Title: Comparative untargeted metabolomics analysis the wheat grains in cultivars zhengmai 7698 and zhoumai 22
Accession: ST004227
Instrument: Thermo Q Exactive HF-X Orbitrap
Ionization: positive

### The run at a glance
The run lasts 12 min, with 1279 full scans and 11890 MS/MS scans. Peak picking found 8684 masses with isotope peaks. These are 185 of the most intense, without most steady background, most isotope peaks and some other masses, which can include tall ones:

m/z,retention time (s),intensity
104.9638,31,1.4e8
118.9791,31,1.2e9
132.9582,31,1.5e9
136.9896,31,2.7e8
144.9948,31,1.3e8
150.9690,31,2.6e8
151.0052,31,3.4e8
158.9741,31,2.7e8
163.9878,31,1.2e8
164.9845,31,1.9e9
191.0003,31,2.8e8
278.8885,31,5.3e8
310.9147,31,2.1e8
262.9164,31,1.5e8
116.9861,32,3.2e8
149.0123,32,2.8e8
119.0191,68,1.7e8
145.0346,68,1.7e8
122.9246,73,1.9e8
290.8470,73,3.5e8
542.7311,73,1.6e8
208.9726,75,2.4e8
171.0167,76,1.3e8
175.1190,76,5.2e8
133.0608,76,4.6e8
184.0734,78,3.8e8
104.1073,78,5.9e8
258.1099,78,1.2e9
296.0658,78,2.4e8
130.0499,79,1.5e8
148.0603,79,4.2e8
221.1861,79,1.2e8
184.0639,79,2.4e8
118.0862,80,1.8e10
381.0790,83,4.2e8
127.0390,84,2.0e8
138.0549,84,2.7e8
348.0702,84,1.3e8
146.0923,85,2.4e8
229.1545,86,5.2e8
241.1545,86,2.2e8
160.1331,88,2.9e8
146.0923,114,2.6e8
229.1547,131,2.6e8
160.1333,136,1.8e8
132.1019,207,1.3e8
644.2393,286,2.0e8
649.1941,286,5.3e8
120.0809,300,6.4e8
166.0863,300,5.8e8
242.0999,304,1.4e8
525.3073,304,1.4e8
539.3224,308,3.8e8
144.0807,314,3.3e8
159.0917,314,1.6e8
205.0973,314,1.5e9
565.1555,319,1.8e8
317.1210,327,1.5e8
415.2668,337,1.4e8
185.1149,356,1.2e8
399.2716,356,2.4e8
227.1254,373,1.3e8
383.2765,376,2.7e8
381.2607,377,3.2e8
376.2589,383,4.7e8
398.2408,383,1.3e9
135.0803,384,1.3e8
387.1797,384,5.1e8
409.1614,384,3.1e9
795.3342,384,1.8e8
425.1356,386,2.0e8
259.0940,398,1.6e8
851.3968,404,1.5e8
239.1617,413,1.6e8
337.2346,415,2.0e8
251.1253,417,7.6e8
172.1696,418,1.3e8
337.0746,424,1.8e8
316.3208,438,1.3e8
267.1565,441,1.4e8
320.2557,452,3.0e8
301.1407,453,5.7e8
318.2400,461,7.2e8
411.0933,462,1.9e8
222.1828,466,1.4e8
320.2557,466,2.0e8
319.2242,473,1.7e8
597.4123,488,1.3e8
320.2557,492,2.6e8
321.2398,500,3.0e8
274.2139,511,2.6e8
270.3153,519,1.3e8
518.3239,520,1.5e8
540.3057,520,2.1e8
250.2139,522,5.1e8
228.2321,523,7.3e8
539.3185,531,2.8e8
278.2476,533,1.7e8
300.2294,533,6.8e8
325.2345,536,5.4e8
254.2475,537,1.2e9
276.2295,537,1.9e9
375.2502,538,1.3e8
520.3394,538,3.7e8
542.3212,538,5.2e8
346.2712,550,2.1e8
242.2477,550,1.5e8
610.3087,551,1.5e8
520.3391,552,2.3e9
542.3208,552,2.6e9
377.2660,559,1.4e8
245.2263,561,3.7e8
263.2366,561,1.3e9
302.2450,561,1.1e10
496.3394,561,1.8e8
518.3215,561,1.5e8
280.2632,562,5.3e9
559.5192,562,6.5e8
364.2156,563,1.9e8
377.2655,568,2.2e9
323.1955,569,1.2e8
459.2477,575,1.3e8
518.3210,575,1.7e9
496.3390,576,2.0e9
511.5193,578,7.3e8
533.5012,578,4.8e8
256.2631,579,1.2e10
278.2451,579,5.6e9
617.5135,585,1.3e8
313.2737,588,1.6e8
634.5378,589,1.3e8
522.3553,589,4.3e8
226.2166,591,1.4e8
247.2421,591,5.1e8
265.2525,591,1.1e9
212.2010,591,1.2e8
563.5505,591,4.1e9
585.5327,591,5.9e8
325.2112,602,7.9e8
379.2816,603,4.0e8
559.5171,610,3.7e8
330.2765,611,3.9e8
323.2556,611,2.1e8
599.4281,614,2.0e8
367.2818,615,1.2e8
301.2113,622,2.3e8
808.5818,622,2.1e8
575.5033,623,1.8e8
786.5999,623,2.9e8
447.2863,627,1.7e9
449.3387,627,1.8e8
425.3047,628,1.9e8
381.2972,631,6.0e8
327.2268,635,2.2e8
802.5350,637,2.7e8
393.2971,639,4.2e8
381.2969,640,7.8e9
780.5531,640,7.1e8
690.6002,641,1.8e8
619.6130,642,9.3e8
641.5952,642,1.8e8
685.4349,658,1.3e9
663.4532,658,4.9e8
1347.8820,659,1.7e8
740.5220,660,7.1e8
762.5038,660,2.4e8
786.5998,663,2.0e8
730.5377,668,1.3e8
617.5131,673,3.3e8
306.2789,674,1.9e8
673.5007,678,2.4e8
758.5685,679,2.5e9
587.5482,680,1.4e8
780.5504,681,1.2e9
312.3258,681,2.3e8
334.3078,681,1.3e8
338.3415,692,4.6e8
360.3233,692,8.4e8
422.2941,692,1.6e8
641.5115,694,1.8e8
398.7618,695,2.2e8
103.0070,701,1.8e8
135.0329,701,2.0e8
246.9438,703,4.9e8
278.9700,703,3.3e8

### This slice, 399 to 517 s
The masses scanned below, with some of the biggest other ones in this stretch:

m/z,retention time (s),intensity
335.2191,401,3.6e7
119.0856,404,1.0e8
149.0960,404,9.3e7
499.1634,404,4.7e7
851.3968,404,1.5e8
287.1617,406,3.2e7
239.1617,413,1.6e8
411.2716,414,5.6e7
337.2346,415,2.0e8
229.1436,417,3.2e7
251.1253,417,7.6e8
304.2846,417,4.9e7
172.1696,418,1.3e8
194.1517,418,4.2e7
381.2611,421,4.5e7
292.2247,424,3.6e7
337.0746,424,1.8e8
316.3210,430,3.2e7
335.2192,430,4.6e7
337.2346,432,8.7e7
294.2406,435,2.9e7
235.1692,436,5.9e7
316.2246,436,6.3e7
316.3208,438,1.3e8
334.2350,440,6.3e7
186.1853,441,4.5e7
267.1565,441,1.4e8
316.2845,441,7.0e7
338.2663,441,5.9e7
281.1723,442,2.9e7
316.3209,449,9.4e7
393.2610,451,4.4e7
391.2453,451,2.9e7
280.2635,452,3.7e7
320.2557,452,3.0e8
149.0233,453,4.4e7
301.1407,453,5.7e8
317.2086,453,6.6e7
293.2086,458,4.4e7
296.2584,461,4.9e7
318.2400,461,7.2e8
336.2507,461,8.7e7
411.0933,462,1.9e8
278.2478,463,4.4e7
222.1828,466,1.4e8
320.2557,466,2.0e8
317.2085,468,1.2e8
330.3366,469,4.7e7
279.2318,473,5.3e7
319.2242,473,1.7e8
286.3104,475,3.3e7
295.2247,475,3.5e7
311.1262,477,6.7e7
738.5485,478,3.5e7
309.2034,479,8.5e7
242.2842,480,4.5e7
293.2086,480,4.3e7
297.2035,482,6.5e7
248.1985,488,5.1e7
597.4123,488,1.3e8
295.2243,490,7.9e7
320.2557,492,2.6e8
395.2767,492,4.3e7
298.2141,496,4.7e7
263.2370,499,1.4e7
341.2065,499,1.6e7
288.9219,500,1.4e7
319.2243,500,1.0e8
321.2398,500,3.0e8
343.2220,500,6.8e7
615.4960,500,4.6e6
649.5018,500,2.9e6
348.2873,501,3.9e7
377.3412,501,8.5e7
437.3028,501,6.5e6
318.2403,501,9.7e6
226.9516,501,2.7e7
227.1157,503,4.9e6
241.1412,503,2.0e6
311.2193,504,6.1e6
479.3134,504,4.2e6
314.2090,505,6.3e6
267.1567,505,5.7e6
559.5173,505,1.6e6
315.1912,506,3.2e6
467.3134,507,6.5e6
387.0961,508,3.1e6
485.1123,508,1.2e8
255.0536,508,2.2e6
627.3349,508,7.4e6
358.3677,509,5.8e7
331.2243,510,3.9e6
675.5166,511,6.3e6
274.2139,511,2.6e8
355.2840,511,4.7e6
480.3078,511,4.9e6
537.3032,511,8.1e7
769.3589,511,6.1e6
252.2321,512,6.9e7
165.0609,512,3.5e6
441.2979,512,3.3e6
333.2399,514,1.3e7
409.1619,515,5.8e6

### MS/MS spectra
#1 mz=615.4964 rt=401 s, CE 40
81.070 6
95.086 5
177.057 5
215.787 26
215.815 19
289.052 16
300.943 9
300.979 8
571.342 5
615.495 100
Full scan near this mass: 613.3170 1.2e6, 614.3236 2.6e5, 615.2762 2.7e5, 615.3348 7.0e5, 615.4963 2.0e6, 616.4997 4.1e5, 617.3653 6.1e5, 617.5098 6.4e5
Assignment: Low-mass fragments fit 95.086 C7H11+, 81.070 C6H9+.

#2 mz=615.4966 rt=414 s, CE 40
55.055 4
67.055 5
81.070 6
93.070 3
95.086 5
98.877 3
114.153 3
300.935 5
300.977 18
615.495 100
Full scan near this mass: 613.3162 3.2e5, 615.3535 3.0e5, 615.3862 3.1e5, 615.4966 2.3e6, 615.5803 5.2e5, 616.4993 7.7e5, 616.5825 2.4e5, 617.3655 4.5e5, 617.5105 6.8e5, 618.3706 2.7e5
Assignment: Low-mass fragments fit 95.086 C7H11+, 93.070 C7H9+, 81.070 C6H9+, 67.055 C5H7+, 55.055 C4H7+.

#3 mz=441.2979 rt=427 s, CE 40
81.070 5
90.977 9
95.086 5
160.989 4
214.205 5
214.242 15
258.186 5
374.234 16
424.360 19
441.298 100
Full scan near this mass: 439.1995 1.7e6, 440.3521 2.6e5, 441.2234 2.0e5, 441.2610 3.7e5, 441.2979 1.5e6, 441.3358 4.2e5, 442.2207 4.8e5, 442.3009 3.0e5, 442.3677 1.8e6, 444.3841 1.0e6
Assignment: Low-mass fragments fit 95.086 C7H11+, 81.070 C6H9+.

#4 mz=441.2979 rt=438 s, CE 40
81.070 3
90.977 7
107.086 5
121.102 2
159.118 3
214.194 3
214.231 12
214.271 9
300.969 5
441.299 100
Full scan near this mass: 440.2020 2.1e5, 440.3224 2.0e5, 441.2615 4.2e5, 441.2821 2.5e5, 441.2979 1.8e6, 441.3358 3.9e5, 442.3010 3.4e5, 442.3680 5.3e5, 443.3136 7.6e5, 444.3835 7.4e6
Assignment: Ion formula probably C26H42NaO4+.

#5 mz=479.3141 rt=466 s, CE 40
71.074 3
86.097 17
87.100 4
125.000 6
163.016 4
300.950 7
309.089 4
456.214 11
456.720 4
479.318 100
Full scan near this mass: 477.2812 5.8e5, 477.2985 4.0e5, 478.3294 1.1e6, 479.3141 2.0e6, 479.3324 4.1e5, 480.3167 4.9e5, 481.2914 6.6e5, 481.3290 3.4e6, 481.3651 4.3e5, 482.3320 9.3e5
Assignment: Low-mass fragments fit 86.097 C5H12N+.

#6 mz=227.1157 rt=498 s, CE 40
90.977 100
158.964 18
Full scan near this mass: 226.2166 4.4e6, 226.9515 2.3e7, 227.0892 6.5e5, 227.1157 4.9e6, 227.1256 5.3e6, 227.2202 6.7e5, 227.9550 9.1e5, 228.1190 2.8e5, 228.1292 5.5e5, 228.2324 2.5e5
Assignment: Composition C12H16N2NaO+; not identified further. Another ion of the same compound would help confirm this. Some main peaks are unassigned, so the spectrum may be mixed. The spectrum may be mixed.

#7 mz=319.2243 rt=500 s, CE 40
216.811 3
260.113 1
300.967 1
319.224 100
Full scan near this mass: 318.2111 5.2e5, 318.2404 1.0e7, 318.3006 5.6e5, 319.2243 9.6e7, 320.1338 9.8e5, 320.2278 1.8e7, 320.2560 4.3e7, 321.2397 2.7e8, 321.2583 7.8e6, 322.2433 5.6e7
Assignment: Composition C18H32NaO3+; not identified further. Another ion of the same compound would help confirm this.

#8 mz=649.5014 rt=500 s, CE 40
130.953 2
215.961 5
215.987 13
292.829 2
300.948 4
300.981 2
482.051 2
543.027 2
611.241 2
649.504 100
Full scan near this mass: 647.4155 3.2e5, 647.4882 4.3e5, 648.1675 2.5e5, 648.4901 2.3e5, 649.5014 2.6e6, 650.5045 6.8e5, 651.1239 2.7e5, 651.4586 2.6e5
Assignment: Reads as inorganic or metal-containing ion. Estimated probability 0.65.

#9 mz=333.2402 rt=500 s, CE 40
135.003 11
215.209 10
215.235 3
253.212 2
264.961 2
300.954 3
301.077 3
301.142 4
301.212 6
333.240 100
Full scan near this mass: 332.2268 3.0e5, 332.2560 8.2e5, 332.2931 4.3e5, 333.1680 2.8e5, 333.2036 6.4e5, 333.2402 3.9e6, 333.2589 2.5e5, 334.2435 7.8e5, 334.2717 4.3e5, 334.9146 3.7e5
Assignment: Composition C19H34NaO3+; not identified further. Another ion of the same compound would help confirm this.

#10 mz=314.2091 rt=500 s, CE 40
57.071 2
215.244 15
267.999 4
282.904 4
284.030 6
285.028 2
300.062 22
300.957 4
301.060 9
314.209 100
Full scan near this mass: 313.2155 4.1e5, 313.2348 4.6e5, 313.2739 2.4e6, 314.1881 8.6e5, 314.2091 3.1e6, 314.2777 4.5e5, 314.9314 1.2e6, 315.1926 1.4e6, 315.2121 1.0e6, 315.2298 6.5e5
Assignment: Low-mass fragments fit 57.071 C4H9+.

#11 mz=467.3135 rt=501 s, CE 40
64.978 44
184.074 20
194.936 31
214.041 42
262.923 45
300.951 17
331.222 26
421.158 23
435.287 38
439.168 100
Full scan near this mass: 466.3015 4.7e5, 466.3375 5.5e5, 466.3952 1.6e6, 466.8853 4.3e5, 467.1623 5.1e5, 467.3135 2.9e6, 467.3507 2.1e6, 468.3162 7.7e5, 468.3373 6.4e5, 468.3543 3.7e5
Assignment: Losses from the precursor: CH4O to 435.287. The spectrum may be mixed.

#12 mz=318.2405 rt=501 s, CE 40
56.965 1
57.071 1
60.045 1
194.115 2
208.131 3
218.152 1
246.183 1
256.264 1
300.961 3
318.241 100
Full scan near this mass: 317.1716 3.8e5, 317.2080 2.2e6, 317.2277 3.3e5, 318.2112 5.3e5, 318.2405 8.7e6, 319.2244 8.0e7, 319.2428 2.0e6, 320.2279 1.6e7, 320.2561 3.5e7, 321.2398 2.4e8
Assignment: Low-mass fragments fit 60.045 C2H6NO+, 57.071 C4H9+.

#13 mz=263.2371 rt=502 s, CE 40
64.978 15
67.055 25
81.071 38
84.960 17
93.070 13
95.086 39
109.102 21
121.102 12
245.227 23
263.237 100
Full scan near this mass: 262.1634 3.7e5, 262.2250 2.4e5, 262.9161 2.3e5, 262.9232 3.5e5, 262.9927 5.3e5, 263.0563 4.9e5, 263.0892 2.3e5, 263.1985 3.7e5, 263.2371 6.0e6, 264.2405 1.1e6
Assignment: Composition C18H31O+; not identified further. Estimated probability 1.00. Class: Fatty Acyls.
Peak formulas, by exact mass: m/z 67.055 C5H7+ loss of C13H24O | m/z 81.071 C6H9+ loss of C12H22O | m/z 93.070 C7H9+ loss of C11H22O | m/z 95.086 C7H11+ loss of C11H20O | m/z 109.102 C8H13+ loss of C10H18O | m/z 121.102 C9H13+ loss of C9H18O | m/z 245.227 C18H29+ loss of H2O | m/z 263.237 C18H31O+ (precursor)

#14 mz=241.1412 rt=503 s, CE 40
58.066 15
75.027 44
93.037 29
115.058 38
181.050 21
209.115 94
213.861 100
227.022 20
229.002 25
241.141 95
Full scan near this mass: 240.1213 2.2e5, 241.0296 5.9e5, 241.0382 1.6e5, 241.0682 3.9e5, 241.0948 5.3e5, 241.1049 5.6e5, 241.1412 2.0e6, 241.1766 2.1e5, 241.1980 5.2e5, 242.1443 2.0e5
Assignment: Losses from the precursor: CH4O to 209.115. Low-mass fragments fit 58.066 C3H8N+. The spectrum may be mixed.

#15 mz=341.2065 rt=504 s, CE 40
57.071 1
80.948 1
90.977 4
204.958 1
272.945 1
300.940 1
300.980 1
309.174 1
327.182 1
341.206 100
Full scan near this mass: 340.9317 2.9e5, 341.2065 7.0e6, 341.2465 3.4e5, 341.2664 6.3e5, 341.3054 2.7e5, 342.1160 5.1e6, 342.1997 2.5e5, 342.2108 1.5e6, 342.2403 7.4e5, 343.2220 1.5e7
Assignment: Low-mass fragments fit 57.071 C4H9+.

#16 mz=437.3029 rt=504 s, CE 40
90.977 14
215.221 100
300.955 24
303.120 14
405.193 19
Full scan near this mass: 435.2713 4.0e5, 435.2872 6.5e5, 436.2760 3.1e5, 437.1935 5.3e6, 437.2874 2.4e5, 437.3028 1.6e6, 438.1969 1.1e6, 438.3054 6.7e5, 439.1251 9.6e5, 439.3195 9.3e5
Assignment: Composition C27H42NaO3+; not identified further. Another ion of the same compound would help confirm this. The spectrum may be mixed.

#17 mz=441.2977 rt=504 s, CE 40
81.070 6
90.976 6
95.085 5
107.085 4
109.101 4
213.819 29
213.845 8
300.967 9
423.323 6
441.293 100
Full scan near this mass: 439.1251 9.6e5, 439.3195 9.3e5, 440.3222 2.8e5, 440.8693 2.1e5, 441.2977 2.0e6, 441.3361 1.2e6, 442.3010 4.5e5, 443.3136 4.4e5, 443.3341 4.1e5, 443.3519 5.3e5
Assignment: Low-mass fragments fit 109.101 C8H13+, 107.085 C8H11+, 95.085 C7H11+, 81.070 C6H9+.

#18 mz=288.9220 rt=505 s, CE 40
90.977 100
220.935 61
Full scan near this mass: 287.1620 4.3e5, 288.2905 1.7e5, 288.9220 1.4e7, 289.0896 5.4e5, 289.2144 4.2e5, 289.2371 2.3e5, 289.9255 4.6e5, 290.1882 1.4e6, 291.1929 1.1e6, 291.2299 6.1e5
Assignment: Reads as inorganic or metal-containing ion. A better scan would help confirm this. Estimated probability 0.78.

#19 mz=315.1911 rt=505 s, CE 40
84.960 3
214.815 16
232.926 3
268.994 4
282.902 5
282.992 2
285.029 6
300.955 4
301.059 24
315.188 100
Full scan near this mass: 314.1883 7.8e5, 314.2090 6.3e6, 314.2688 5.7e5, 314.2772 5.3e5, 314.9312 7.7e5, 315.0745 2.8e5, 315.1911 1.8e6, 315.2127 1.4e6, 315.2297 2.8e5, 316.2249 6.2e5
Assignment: No annotation. The spectrum may be mixed.

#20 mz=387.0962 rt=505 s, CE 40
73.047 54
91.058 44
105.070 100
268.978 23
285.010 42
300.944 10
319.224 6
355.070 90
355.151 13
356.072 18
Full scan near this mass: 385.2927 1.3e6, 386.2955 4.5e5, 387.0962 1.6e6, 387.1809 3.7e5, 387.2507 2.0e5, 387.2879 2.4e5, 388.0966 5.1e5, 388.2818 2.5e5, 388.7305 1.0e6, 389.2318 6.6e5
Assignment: Reads as siloxane background ion. Estimated probability 0.95.

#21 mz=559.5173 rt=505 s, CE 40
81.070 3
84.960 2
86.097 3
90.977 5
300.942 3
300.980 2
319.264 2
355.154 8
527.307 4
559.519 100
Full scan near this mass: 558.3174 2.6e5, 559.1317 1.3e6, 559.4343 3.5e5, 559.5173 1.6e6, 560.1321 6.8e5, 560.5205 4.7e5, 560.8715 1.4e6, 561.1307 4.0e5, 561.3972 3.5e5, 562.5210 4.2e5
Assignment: Low-mass fragments fit 86.097 C5H12N+, 81.070 C6H9+. The spectrum may be mixed.

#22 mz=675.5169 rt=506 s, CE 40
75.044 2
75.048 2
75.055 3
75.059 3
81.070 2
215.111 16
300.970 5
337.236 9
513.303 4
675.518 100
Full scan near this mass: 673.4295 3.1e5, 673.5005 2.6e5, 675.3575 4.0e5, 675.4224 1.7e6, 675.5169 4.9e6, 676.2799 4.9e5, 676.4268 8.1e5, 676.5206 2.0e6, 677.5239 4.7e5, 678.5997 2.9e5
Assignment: Low-mass fragments fit 81.070 C6H9+, 75.044 C3H7O2+.

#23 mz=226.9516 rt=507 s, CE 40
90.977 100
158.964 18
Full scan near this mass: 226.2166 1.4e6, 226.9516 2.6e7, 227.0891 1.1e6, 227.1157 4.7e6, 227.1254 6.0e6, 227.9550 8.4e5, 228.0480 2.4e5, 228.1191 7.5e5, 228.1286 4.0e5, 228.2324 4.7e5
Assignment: Reads as salt cluster ion. A better scan would help confirm this. Estimated probability 0.95.

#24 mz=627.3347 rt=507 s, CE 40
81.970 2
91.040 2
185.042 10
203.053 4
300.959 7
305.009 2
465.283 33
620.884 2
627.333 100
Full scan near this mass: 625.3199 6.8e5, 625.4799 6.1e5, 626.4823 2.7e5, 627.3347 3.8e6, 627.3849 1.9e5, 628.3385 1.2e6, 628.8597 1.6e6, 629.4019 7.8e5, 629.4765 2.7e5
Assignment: C30H52NaO12+; most likely C30H52O12 as [M+Na]+. No structure assigned. Estimated probability 0.82.
Peak formulas, by exact mass: m/z 185.042 C6H10NaO5+ | m/z 203.053 C6H12NaO6+ | m/z 465.283 C24H42NaO7+ loss of C6H10O5 | m/z 627.333 C30H52NaO12+ (precursor)
Structure candidates for C30H52O12 [M+Na]+, most likely first: CCCCCC=CCC=CCCCCCCCC(=O)OCC1OC(OC2(CO)OC(CO)C(O)C2O)C(O)C(O)C1O 0.22 | CCCCCC=CCC=CCCCCCCCC(=O)OCC1(OC2OC(CO)C(O)C(O)C2O)OC(CO)C(O)C1O 0.12 | CCCCCC=CCC=CCCCCCCCC(=O)OCC1OC(CO)(OC2OC(CO)C(O)C(O)C2O)C(O)C1O 0.06 | none of these 0.60

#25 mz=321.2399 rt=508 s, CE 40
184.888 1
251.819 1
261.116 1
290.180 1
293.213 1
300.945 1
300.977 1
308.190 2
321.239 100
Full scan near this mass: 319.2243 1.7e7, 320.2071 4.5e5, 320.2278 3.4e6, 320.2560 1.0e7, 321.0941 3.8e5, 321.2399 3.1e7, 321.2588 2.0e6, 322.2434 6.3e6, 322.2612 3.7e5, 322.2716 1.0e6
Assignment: Ion formula probably C18H34NaO3+. May be an in-source fragment.

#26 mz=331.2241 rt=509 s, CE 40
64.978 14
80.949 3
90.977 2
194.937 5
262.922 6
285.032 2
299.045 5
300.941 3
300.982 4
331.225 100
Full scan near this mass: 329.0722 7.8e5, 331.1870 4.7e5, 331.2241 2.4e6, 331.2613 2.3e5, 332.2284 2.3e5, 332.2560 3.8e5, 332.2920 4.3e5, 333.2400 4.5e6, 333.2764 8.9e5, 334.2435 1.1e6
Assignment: Ion formula probably C19H32NaO3+. Another ion of the same compound would help confirm this.

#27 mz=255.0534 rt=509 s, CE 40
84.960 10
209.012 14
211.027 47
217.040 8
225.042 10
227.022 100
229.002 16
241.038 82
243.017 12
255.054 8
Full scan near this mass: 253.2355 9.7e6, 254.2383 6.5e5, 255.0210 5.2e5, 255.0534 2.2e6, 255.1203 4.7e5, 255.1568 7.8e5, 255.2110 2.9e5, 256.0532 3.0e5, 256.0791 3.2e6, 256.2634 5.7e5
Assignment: Losses from the precursor: C2H4 to 227.022. Tentative formulas, best first: C8H15O7S+, score 0.71; C10H12N2O4P+, score 0.13. If C8H15O7S+: fragments: 241.038 C7H13O7S+, 227.022 C6H11O7S+, 225.042 C7H13O6S+, 211.027 C6H11O6S+, 209.012 C6H9O6S+. The spectrum may be mixed.

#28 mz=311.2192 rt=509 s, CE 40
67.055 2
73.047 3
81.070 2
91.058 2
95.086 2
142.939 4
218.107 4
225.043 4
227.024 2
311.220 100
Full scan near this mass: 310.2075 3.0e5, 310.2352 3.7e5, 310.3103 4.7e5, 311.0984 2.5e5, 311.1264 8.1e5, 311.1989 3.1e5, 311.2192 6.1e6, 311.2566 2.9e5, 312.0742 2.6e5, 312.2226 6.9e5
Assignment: C16H32NaO4+; most likely C16H32O4 as [M+Na]+. No structure assigned.

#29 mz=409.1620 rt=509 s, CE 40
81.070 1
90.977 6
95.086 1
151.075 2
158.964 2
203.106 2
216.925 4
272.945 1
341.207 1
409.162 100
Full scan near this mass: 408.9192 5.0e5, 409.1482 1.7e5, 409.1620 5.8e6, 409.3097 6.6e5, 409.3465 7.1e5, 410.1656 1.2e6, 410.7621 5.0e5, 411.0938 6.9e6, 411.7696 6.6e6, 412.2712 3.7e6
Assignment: Ion formula probably C22H26NaO6+. A better scan would help confirm this.

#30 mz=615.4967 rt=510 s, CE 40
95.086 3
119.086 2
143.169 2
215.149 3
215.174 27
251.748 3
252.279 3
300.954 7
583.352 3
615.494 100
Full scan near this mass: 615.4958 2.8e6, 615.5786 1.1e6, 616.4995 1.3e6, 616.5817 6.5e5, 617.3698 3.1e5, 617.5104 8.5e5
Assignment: Low-mass fragments fit 119.086 C9H11+, 95.086 C7H11+.

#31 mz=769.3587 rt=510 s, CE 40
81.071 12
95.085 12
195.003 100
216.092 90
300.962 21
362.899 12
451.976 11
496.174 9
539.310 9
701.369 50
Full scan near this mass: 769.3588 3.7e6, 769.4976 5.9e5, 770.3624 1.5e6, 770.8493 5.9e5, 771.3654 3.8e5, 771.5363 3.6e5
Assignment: Low-mass fragments fit 95.085 C7H11+, 81.071 C6H9+.

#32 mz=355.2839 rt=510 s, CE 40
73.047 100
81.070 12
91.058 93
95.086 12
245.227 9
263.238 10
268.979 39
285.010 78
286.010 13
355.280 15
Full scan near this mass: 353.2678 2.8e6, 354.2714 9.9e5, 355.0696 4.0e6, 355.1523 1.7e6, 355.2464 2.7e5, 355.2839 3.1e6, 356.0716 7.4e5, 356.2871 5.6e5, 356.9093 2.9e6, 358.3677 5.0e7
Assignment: Composition C21H39O4+; not identified further. A better scan would help confirm this. Some main peaks are unassigned, so the spectrum may be mixed. The spectrum may be mixed.

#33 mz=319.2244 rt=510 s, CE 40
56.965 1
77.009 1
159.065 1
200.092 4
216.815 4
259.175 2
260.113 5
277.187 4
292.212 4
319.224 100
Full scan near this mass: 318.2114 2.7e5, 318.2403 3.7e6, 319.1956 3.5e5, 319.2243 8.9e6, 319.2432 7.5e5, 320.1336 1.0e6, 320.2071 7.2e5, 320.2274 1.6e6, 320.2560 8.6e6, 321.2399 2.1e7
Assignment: Composition C18H32NaO3+; not identified further. May be an in-source fragment.

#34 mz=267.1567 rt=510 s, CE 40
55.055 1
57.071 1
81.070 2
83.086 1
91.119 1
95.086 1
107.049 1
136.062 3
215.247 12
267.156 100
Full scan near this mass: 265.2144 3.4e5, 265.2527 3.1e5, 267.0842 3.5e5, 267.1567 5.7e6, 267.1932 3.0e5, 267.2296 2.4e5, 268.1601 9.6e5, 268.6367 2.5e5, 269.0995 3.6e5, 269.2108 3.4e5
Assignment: Composition C13H24NaO4+; not identified further. A better scan would help confirm this.

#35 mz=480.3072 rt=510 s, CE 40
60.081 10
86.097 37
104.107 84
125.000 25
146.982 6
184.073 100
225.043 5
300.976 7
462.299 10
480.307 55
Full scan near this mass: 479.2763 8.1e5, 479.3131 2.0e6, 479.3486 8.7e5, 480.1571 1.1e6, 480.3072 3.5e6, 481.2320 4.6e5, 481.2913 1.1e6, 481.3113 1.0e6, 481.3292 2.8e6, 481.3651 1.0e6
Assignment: Low-mass fragments fit 104.107 C5H14NO+, 86.097 C5H12N+, 60.081 C3H10N+.

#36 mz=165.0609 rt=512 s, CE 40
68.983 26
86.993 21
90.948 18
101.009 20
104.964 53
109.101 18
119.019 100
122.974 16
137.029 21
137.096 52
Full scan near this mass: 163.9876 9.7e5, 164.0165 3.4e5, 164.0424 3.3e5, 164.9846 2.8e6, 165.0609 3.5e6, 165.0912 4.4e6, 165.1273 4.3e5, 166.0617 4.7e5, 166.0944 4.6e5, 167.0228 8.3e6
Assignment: Likely magnesium adduct ion: MgC4H13O5+. Estimated probability 0.79. The spectrum may be mixed.

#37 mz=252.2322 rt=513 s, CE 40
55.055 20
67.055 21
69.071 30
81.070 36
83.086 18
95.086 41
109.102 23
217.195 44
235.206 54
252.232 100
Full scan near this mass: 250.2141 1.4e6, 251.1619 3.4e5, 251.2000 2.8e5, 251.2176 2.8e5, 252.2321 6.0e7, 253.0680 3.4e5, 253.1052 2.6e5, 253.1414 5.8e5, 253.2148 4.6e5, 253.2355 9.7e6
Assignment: A weak lead: FA 16:2 amide, C16H29NO, [M+H]+. Estimated probability 0.54.
Peak formulas, by exact mass: m/z 55.055 C4H7+ loss of C12H23NO | m/z 67.055 C5H7+ loss of C11H23NO | m/z 69.071 C5H9+ loss of C11H21NO | m/z 81.070 C6H9+ loss of C10H21NO | m/z 83.086 C6H11+ loss of C10H19NO | m/z 95.086 C7H11+ loss of C9H19NO | m/z 109.102 C8H13+ loss of C8H17NO | m/z 217.195 C16H25+ loss of H2O + NH3 | m/z 235.206 C16H27O+ loss of NH3 | m/z 252.232 C16H30NO+ (precursor)

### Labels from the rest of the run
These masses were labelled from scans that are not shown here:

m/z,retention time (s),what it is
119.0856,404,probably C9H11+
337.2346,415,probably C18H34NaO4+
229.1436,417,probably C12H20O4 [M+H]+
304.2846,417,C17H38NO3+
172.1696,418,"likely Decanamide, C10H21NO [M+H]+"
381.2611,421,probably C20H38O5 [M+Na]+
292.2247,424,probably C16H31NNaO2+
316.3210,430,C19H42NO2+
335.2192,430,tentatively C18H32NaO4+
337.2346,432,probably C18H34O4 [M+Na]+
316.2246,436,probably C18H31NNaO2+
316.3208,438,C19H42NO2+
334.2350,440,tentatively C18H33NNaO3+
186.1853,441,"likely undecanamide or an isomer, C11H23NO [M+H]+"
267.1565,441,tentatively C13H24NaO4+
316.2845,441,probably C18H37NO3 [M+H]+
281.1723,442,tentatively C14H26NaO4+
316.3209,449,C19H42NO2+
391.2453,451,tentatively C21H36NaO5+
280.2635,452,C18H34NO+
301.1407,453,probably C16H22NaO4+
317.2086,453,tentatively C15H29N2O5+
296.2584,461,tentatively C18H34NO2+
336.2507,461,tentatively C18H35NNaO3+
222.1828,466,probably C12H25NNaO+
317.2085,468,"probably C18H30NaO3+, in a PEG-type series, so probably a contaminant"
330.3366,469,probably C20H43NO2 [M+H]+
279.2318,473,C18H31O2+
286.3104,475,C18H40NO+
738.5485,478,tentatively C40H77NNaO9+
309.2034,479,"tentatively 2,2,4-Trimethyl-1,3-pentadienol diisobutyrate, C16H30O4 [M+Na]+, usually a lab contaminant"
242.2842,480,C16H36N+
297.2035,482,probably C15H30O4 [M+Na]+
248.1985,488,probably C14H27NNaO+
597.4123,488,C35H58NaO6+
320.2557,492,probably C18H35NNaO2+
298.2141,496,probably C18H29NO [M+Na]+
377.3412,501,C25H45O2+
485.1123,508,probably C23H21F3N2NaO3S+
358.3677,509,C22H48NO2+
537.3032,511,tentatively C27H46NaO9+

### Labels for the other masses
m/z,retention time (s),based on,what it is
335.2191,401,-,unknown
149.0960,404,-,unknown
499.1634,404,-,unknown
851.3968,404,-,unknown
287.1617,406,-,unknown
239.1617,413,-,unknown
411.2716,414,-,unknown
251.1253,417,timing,probably [M+Na]+ of the molecule that gives 229.1436 (C12H20O4)
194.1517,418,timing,probably [M+Na]+ of the molecule that gives 172.1696 (likely Decanamide)
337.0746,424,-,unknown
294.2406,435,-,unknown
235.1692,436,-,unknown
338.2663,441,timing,probably [M+Na]+ of the molecule that gives 316.2845 (C18H37NO3)
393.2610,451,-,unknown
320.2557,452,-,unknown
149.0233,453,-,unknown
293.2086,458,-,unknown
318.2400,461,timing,probably [M+Na]+ of the molecule that gives 296.2584 (tentatively C18H33NO2)
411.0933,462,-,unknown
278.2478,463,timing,probably [M+H-H2O]+ of the molecule that gives 296.2584 (tentatively C18H33NO2)
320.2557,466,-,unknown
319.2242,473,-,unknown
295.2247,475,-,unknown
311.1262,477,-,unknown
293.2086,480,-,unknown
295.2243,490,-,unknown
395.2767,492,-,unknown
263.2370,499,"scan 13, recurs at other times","C18H31O+ (perhaps background, or a peak's tail)"
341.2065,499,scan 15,unknown
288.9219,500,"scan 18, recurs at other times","probably an inorganic or metal-containing ion (perhaps background, or a peak's tail)"
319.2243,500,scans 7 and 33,probably C18H32NaO3+
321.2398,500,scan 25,tentatively C18H34NaO3+
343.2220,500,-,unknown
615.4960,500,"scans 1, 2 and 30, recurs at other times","unknown (perhaps background, or a peak's tail)"
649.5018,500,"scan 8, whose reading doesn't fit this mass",unknown
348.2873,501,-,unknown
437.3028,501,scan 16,probably C27H42NaO3+ (the spectrum may be mixed)
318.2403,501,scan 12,unknown
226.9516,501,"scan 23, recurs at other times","probably a salt cluster ion (perhaps background, or a peak's tail)"
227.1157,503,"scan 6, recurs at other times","probably C12H16N2NaO+ (the spectrum may be mixed) (perhaps background, or a peak's tail)"
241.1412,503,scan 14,unknown
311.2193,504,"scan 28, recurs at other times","probably C16H32O4 [M+Na]+ (perhaps background, or a peak's tail)"
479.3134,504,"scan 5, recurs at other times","unknown (perhaps background, or a peak's tail)"
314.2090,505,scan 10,unknown
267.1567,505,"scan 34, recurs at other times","probably C13H24NaO4+ (perhaps background, or a peak's tail)"
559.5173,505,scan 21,unknown
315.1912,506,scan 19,unknown
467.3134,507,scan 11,unknown
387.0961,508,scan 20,probably a siloxane background ion
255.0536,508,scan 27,unknown
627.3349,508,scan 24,probably C30H52O12 [M+Na]+
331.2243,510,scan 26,tentatively C19H32NaO3+
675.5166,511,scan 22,unknown
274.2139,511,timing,probably [M+Na]+ of the molecule that gives 252.2321 (tentatively FA 16:2 amide)
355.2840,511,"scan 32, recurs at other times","probably C21H39O4+ (the spectrum may be mixed) (perhaps background, or a peak's tail)"
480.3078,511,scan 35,unknown
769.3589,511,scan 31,unknown
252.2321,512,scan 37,"tentatively FA 16:2 amide, C16H29NO [M+H]+"
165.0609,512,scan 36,probably a magnesium adduct ion
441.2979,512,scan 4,tentatively C26H42NaO4+
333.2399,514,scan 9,probably C19H34NaO3+
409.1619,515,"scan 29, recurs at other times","tentatively C22H26NaO6+ (perhaps background, or a peak's tail)"

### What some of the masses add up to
- At 417 s, 2 masses probably come from one molecule, C12H20O4: 229.1436 [M+H]+ and 251.1253 [M+Na]+.
- At 418 s, 2 masses probably come from one molecule, likely Decanamide (C10H21NO): 172.1696 [M+H]+ and 194.1517 [M+Na]+.
- At 441 s, 2 masses probably come from one molecule, C18H37NO3: 316.2845 [M+H]+ and 338.2663 [M+Na]+.
- At 461 s, 3 masses probably come from one molecule, C18H33NO2: 296.2584 [M+H]+, 318.2400 [M+Na]+ and 278.2478 [M+H-H2O]+.
- At 512 s, 2 masses probably come from one molecule, tentatively FA 16:2 amide (C16H29NO): 252.2321 [M+H]+ and 274.2139 [M+Na]+.